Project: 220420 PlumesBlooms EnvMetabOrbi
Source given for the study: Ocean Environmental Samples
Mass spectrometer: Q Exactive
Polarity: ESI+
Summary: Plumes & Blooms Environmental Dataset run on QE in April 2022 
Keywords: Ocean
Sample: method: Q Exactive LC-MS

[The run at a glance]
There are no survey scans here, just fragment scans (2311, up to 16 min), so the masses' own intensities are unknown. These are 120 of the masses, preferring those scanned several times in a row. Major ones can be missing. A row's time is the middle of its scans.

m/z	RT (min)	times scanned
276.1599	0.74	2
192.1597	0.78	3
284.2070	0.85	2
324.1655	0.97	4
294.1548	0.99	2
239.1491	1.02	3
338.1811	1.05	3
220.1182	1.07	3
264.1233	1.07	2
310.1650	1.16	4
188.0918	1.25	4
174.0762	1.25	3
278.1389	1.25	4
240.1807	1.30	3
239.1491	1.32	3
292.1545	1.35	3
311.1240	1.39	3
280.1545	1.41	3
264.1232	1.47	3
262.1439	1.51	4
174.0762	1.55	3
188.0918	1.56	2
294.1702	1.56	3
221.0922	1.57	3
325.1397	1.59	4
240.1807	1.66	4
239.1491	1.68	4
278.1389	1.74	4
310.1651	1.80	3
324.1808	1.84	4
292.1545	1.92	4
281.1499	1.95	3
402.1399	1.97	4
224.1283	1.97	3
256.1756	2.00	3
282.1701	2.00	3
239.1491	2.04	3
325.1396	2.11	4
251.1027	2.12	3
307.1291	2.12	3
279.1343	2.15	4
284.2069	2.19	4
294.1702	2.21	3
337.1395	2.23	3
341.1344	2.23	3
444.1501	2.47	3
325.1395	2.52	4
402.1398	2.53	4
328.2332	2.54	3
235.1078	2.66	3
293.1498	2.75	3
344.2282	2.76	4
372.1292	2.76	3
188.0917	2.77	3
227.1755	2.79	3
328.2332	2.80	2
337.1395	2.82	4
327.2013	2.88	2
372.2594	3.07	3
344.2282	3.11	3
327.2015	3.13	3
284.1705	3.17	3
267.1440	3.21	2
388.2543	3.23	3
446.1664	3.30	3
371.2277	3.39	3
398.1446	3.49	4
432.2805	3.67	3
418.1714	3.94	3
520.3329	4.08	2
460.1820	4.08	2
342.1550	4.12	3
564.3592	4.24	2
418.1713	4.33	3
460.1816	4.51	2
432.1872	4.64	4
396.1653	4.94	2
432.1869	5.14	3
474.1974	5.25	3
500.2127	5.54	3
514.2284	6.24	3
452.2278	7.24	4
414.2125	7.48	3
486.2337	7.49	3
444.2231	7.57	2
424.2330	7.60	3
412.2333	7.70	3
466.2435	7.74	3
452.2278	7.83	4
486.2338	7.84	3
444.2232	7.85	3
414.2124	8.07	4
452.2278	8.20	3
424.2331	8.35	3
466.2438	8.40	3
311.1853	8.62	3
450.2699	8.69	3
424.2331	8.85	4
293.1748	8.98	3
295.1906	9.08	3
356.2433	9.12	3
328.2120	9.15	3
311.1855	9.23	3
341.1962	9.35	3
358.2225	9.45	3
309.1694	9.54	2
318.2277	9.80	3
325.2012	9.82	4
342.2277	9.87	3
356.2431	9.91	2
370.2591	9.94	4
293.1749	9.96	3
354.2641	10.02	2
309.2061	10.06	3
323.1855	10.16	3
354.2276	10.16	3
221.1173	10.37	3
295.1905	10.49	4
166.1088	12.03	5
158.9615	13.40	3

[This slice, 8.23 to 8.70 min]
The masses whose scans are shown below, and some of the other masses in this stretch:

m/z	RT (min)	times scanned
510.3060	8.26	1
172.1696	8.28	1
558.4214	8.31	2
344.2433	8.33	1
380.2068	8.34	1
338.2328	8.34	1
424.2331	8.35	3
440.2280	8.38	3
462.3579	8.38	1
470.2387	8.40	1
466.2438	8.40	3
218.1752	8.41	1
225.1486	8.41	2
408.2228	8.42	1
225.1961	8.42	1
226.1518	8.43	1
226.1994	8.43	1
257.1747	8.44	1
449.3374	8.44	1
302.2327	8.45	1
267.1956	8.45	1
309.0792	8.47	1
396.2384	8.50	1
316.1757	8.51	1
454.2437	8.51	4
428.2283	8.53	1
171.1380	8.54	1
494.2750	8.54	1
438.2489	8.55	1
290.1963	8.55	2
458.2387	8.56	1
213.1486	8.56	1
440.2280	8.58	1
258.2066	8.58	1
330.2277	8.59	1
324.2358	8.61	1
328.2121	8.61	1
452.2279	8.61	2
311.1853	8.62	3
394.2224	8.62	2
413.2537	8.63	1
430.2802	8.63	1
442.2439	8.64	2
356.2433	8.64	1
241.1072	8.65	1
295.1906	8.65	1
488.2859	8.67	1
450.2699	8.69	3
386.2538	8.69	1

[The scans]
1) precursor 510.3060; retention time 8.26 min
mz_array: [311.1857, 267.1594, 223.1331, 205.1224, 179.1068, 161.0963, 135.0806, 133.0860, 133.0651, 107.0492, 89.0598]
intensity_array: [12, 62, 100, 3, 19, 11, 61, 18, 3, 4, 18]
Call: Ion C27H44NO8+, likely [M+NH4]+ of C27H40O8; structure open.
Peak assignments: 311.1857: C17H27O5+ (loss of C10H17NO3); 267.1594: C15H23O4+; 223.1331: C13H19O3+; 179.1068: C11H15O2+; 161.0963: C11H13O+; 135.0806: C9H11O+
Structure candidates for C27H40O8 [M+NH4]+, most likely first: CC(C)(c1ccc(OCCOCCOCCO)cc1)c1ccc(OCCOCCOCCO)cc1 0.25; CC(C)(c1ccc(OCCOCCO)cc1)c1ccc(OCCOCCOCCOCCO)cc1 (in silico) 0.08; CCC(c1ccc(OCCOCCOCCO)cc1)c1ccc(OCCOCCOCCO)cc1 0.04; something else 0.63

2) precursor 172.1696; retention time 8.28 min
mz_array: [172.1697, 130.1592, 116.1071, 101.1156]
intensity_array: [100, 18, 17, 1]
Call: Ion C10H22NO+, likely [M+H]+ of C10H21NO; structure open. Likely class: Carboxylic acids and derivatives.
Peak assignments: 172.1697: C10H22NO+ precursor; 130.1592: C8H20N+ (loss of C2H2O); 116.1071: C6H14NO+ (loss of C4H8)
Structure candidates for C10H21NO [M+H]+, most likely first: N,N-Dibutylacetamide, CCCCN(CCCC)C(C)=O 0.34; something else 0.66

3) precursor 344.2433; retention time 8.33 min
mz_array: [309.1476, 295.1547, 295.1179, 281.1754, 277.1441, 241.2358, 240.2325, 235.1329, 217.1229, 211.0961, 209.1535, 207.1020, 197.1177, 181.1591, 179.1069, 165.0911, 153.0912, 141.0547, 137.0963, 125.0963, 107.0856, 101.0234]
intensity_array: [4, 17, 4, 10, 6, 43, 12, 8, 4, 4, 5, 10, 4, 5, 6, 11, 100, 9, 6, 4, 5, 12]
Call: Composition C18H34NO5+; not identified further.
Peak assignments: 281.1754: C16H25O4+; 240.2325: C15H30NO+ (loss of C3H4O4); 209.1535: C13H21O2+ (loss of C5H13NO3); 181.1591: C12H21O+ (loss of C6H13NO4); 179.1069: C11H15O2+; 165.0911: C10H13O2+; 153.0912: C9H13O2+ (loss of C9H21NO3); 141.0547: C7H9O3+; 137.0963: C9H13O+; 107.0856: C8H11+; 101.0234: C4H5O3+

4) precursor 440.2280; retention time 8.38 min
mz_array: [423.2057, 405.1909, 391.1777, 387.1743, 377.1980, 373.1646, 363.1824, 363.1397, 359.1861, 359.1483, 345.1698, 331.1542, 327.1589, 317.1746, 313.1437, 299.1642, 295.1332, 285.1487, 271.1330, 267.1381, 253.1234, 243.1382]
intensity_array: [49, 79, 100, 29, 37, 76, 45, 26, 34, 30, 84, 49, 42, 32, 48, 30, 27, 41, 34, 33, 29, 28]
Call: Composition C22H34NO8+; not identified further.
Peak assignments: 405.1909: C22H29O7+ (loss of H2O + NH3); 373.1646: C21H25O6+; 359.1861: C21H27O5+; 359.1483: C20H23O6+; 345.1698: C20H25O5+; 331.1542: C19H23O5+; 327.1589: C20H23O4+; 317.1746: C19H25O4+ (loss of C3H9NO4); 313.1437: C19H21O4+; 299.1642: C19H23O3+; 295.1332: C19H19O3+; 243.1382: C16H19O2+ (loss of C6H15NO6)

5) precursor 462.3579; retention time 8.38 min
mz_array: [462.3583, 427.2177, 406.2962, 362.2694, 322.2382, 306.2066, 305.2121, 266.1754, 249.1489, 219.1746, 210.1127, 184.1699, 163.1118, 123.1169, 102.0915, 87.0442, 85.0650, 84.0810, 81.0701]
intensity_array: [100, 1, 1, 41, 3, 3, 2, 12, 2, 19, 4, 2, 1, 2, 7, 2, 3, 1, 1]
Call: Composition C28H48NO4+; not identified further.
Peak assignments: 462.3583: C28H48NO4+ precursor; 362.2694: C22H36NO3+ (loss of C6H12O); 322.2382: C19H32NO3+ (loss of C9H16O); 306.2066: C18H28NO3+ (loss of C10H20O); 266.1754: C15H24NO3+ (loss of C13H24O); 249.1489: C15H21O3+; 219.1746: C15H23O+; 210.1127: C11H16NO3+; 184.1699: C11H22NO+; 102.0915: C5H12NO+; 87.0442: C4H7O2+; 85.0650: C5H9O+

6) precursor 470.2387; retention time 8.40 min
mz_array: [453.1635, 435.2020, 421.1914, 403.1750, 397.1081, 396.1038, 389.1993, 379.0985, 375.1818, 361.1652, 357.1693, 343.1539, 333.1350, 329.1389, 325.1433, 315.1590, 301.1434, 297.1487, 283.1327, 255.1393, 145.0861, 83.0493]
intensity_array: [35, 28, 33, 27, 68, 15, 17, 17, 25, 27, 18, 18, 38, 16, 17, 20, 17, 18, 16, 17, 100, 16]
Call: Ion C23H36NO9+, likely [M+NH4]+ of C23H32O9; structure open.

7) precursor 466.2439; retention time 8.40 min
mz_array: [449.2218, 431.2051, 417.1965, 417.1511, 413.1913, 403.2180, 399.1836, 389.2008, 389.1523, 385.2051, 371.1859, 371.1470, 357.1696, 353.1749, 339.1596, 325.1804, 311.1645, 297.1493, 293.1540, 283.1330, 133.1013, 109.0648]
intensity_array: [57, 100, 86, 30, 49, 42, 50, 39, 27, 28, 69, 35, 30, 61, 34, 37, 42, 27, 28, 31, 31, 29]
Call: Best ion formula, uncertain: C24H36NO8+. A better scan would help confirm this.

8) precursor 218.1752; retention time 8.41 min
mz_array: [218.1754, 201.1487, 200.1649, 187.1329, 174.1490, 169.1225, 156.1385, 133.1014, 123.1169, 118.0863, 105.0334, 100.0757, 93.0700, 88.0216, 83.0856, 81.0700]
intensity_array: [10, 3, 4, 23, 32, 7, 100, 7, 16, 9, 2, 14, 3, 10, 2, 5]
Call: Composition C11H24NO3+; not identified further.
Peak assignments: 218.1754: C11H24NO3+ precursor; 200.1649: C11H22NO2+ (loss of H2O); 187.1329: C10H19O3+ (loss of CH5N); 174.1490: C9H20NO2+ (loss of C2H4O); 169.1225: C10H17O2+; 156.1385: C9H18NO+ (loss of C2H6O2); 133.1014: C10H13+; 123.1169: C9H15+; 118.0863: C5H12NO2+ (loss of C6H12O); 100.0757: C5H10NO+ (loss of C6H14O2); 81.0700: C6H9+

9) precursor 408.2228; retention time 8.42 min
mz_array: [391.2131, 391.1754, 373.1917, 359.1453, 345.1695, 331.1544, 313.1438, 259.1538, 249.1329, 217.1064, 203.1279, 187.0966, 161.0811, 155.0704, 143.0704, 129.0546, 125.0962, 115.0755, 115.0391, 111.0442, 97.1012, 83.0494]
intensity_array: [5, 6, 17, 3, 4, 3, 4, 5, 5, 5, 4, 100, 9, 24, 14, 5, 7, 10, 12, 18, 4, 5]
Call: Ion C18H34NO9+, likely [M+NH4]+ of C18H30O9; structure open. Likely class: Carboxylic acids and derivatives.
Peak assignments: 259.1538: C13H23O5+ (loss of C5H11NO4); 249.1329: C11H21O6+ (loss of C7H13NO3); 217.1064: C10H17O5+ (loss of C8H17NO4); 187.0966: C9H15O4+; 161.0811: C7H13O4+; 155.0704: C8H11O3+; 143.0704: C7H11O3+; 129.0546: C6H9O3+; 125.0962: C8H13O+; 115.0755: C6H11O2+; 115.0391: C5H7O3+; 111.0442: C6H7O2+; 83.0494: C5H7O+

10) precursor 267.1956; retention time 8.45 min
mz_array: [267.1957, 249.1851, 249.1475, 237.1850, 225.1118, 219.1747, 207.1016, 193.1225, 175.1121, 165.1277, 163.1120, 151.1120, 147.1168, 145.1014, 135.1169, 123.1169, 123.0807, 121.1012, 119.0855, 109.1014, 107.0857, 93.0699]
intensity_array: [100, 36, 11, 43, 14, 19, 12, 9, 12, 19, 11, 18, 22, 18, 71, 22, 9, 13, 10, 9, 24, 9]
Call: Composition C16H27O3+; not identified further.
Peak assignments: 267.1957: C16H27O3+ precursor; 249.1851: C16H25O2+ (loss of H2O); 237.1850: C15H25O2+ (loss of CH2O); 219.1747: C15H23O+ (loss of CH4O2); 193.1225: C12H17O2+ (loss of C4H10O); 165.1277: C11H17O+ (loss of C5H10O2); 163.1120: C11H15O+ (loss of C5H12O2); 151.1120: C10H15O+ (loss of C6H12O2); 147.1168: C11H15+ (loss of C5H12O3); 145.1014: C11H13+; 135.1169: C10H15+ (loss of C6H12O3); 123.1169: C9H15+ (loss of C7H12O3); 123.0807: C8H11O+ (loss of C8H16O2); 121.1012: C9H13+ (loss of C7H14O3); 119.0855: C9H11+ (loss of C7H16O3); 109.1014: C8H13+ (loss of C8H14O3); 107.0857: C8H11+ (loss of C8H16O3); 93.0699: C7H9+ (loss of C9H18O3)

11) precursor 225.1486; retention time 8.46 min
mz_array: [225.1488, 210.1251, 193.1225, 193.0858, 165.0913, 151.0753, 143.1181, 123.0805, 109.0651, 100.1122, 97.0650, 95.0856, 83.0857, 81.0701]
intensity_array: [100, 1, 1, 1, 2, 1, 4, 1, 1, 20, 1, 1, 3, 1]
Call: Composition C13H21O3+; not identified further. A better scan would help confirm this.

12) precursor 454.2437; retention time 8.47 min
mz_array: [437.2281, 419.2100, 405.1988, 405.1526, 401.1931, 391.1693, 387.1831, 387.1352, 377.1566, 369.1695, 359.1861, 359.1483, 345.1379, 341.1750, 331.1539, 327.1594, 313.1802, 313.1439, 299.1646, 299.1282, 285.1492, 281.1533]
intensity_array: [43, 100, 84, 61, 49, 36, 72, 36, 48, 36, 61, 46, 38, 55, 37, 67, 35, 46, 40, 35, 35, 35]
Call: Composition C23H36NO8+; not identified further.

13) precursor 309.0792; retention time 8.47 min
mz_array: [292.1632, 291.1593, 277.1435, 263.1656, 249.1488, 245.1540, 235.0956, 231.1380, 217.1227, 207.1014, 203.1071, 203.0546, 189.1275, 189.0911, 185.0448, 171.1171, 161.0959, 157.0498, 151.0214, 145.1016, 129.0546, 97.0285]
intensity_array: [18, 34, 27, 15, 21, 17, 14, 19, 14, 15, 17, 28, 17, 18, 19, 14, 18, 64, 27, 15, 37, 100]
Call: Best ion formula, uncertain: C15H17O5S+.
Peak assignments: 217.1227: C14H17O2+ (loss of CO3S); 207.1014: C12H15O3+ (loss of C3H2O2S); 203.1071: C13H15O2+ (loss of C2H2O3S); 189.1275: C13H17O+ (loss of C2O4S); 189.0911: C12H13O2+ (loss of C3H4O3S); 185.0448: C8H9O5+ (loss of C7H8S); 171.1171: C13H15+ (loss of C2H2O5S); 161.0959: C11H13O+ (loss of C4H4O4S); 157.0498: C7H9O4+ (loss of C8H8OS); 151.0214: C8H7OS+ (loss of C7H10O4); 145.1016: C11H13+ (loss of C4H4O5S); 129.0546: C6H9O3+ (loss of C9H8O2S); 97.0285: C5H5O2+

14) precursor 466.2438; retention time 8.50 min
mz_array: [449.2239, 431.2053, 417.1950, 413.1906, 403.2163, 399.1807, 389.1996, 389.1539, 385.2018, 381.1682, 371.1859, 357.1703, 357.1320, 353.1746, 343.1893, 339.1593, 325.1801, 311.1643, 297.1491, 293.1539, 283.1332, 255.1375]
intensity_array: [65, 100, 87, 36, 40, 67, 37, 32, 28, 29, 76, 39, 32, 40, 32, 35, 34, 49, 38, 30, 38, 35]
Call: Ion C24H36NO8+, likely [M+NH4]+ of C24H32O8; structure open.

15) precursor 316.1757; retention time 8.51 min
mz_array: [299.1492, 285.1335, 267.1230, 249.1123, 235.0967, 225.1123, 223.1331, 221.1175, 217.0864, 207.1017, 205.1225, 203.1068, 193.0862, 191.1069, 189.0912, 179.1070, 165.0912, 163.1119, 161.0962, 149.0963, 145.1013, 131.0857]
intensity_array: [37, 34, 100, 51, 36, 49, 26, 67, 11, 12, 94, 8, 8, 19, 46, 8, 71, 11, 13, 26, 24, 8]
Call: Ion C15H26NO6+, likely [M+NH4]+ of C15H22O6; structure open.
Peak assignments: 299.1492: C15H23O6+ (loss of NH3); 285.1335: C14H21O6+ (loss of CH5N); 267.1230: C14H19O5+; 249.1123: C14H17O4+; 235.0967: C13H15O4+; 225.1123: C12H17O4+ (loss of C3H9NO2); 223.1331: C13H19O3+ (loss of C2H7NO3); 221.1175: C13H17O3+; 217.0864: C13H13O3+; 207.1017: C12H15O3+; 205.1225: C13H17O2+; 203.1068: C13H15O2+; 191.1069: C12H15O2+; 189.0912: C12H13O2+; 179.1070: C11H15O2+ (loss of C4H11NO4); 165.0912: C10H13O2+ (loss of C5H13NO4); 163.1119: C11H15O+ (loss of C4H11NO5); 161.0962: C11H13O+; 149.0963: C10H13O+ (loss of C5H13NO5); 145.1013: C11H13+; 131.0857: C10H11+

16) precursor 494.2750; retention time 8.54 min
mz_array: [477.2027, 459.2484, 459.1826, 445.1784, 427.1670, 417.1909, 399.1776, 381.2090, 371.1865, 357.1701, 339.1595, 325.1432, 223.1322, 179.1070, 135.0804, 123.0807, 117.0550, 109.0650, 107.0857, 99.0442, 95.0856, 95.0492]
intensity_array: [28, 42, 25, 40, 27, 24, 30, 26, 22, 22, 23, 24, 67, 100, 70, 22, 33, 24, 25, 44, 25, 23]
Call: Best ion formula, uncertain: C26H40NO8+.
Peak assignments: 417.1909: C23H29O7+; 223.1322: C13H19O3+; 179.1070: C11H15O2+; 135.0804: C9H11O+; 123.0807: C8H11O+; 117.0550: C5H9O3+; 109.0650: C7H9O+; 107.0857: C8H11+; 99.0442: C5H7O2+; 95.0856: C7H11+; 95.0492: C6H7O+

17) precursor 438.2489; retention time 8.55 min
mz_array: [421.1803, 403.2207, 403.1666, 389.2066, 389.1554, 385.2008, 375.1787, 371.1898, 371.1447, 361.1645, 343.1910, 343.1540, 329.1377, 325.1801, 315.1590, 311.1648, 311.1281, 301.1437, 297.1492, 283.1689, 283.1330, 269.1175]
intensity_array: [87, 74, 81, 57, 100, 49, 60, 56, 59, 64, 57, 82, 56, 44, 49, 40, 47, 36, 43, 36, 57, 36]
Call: Ion C23H36NO7+, likely [M+NH4]+ of C23H32O7; structure open. Much of the strong signal is not assigned to this ion.

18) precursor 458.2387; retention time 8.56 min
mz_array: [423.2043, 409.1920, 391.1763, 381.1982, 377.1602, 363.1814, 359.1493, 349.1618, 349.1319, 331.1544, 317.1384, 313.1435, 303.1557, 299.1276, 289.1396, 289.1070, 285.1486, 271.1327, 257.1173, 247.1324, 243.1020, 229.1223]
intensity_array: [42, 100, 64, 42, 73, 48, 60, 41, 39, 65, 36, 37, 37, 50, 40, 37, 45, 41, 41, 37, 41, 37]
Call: Ion C22H36NO9+, likely [M+NH4]+ of C22H32O9; structure open.

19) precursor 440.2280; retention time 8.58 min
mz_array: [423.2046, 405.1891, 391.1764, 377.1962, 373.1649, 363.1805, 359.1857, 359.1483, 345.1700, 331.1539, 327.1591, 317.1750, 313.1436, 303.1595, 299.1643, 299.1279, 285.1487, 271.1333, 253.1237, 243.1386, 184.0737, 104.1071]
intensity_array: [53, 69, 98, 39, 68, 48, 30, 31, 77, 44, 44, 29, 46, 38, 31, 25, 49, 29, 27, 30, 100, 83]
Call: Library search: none. Candidate ion formulas, none certain: C22H34NO8+ 0.84. If C22H34NO8+: assigned product ions: 391.1764 C21H27O7+, 377.1962 C21H29O6+, 373.1649 C21H25O6+, 363.1805 C20H27O6+, 359.1857 C21H27O5+, 359.1483 C20H23O6+, 345.1700 C20H25O5+, 331.1539 C19H23O5+, 327.1591 C20H23O4+, 317.1750 C19H25O4+, 313.1436 C19H21O4+, 303.1595 C18H23O4+, 299.1643 C19H23O3+, 243.1386 C16H19O2+.

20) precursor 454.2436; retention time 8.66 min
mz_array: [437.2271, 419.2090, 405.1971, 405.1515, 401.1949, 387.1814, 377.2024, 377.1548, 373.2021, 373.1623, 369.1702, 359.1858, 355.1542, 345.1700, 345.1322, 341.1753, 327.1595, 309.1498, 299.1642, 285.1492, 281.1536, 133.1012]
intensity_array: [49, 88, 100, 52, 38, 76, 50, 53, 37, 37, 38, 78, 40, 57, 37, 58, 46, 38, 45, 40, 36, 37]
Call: Ion C23H36NO8+, likely [M+NH4]+ of C23H32O8; structure open.

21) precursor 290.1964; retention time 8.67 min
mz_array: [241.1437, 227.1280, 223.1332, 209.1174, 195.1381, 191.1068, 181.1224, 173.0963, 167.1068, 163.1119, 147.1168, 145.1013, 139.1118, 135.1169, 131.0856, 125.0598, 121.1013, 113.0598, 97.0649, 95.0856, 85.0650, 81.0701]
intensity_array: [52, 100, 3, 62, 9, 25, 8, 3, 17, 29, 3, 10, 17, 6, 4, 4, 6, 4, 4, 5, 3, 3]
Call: Composition C14H28NO5+; not identified further.
Peak assignments: 241.1437: C13H21O4+; 227.1280: C12H19O4+; 209.1174: C12H17O3+; 195.1381: C12H19O2+; 191.1068: C12H15O2+; 181.1224: C11H17O2+; 163.1119: C11H15O+; 145.1013: C11H13+; 139.1118: C9H15O+ (loss of C5H13NO4); 135.1169: C10H15+; 131.0856: C10H11+; 121.1013: C9H13+; 113.0598: C6H9O2+ (loss of C8H19NO3); 97.0649: C6H9O+ (loss of C8H19NO4); 95.0856: C7H11+ (loss of C7H17NO5)

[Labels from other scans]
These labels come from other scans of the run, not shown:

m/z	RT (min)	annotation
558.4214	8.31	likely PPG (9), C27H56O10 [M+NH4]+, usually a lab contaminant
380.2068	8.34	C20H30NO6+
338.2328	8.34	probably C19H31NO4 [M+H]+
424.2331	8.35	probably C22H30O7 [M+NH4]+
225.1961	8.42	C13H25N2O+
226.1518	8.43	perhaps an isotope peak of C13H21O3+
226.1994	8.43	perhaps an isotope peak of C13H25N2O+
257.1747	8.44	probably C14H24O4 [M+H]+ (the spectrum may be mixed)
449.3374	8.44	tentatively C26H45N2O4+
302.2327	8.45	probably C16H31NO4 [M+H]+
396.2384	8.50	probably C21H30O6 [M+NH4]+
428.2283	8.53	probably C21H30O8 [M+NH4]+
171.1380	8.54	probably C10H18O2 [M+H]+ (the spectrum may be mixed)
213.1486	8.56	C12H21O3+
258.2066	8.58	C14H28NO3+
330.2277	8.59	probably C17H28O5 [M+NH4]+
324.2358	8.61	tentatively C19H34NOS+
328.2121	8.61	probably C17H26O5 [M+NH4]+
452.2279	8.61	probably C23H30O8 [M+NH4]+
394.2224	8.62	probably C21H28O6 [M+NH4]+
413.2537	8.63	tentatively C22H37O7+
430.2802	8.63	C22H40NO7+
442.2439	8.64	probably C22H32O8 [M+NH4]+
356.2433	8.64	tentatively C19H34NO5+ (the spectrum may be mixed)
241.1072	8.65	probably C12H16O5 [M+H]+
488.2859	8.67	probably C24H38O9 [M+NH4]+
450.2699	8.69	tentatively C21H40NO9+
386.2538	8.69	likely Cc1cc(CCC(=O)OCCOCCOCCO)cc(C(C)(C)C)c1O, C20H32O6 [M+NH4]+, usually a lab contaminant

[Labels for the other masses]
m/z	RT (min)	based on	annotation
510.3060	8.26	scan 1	probably C27H40O8 [M+NH4]+
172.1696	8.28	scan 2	probably C10H21NO [M+H]+
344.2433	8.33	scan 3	C18H34NO5+
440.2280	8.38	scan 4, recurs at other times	C22H34NO8+ (perhaps background, or a peak's tail)
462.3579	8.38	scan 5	C28H48NO4+
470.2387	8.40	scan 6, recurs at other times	probably C23H32O9 [M+NH4]+ (perhaps background, or a peak's tail)
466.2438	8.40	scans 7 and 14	probably C24H32O8 [M+NH4]+
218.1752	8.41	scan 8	C11H24NO3+
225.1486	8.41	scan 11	probably C13H21O3+
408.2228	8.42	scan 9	probably C18H30O9 [M+NH4]+
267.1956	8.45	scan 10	C16H27O3+
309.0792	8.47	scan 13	tentatively C15H17O5S+
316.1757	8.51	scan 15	probably C15H22O6 [M+NH4]+
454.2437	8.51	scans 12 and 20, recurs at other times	probably C23H32O8 [M+NH4]+ (perhaps background, or a peak's tail)
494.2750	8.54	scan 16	tentatively C26H40NO8+
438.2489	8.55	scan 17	probably C23H32O7 [M+NH4]+ (the spectrum may be mixed)
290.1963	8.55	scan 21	C14H28NO5+
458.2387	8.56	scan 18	probably C22H32O9 [M+NH4]+
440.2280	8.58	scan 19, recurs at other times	unknown (perhaps background, or a peak's tail)
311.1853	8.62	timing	probably [M+H]+ of the molecule that gives 328.2121 (C17H26O5)
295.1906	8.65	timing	probably [M+H-H2O]+ of the molecule that gives 330.2277 (C17H28O5)

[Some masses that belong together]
- At 8.59 min, 2 masses probably come from one molecule, C17H28O5: 330.2277 [M+NH4]+ and 295.1906 [M+H-H2O]+.
- At 8.61 min, 2 masses probably come from one molecule, C17H26O5: 328.2121 [M+NH4]+ and 311.1853 [M+H]+.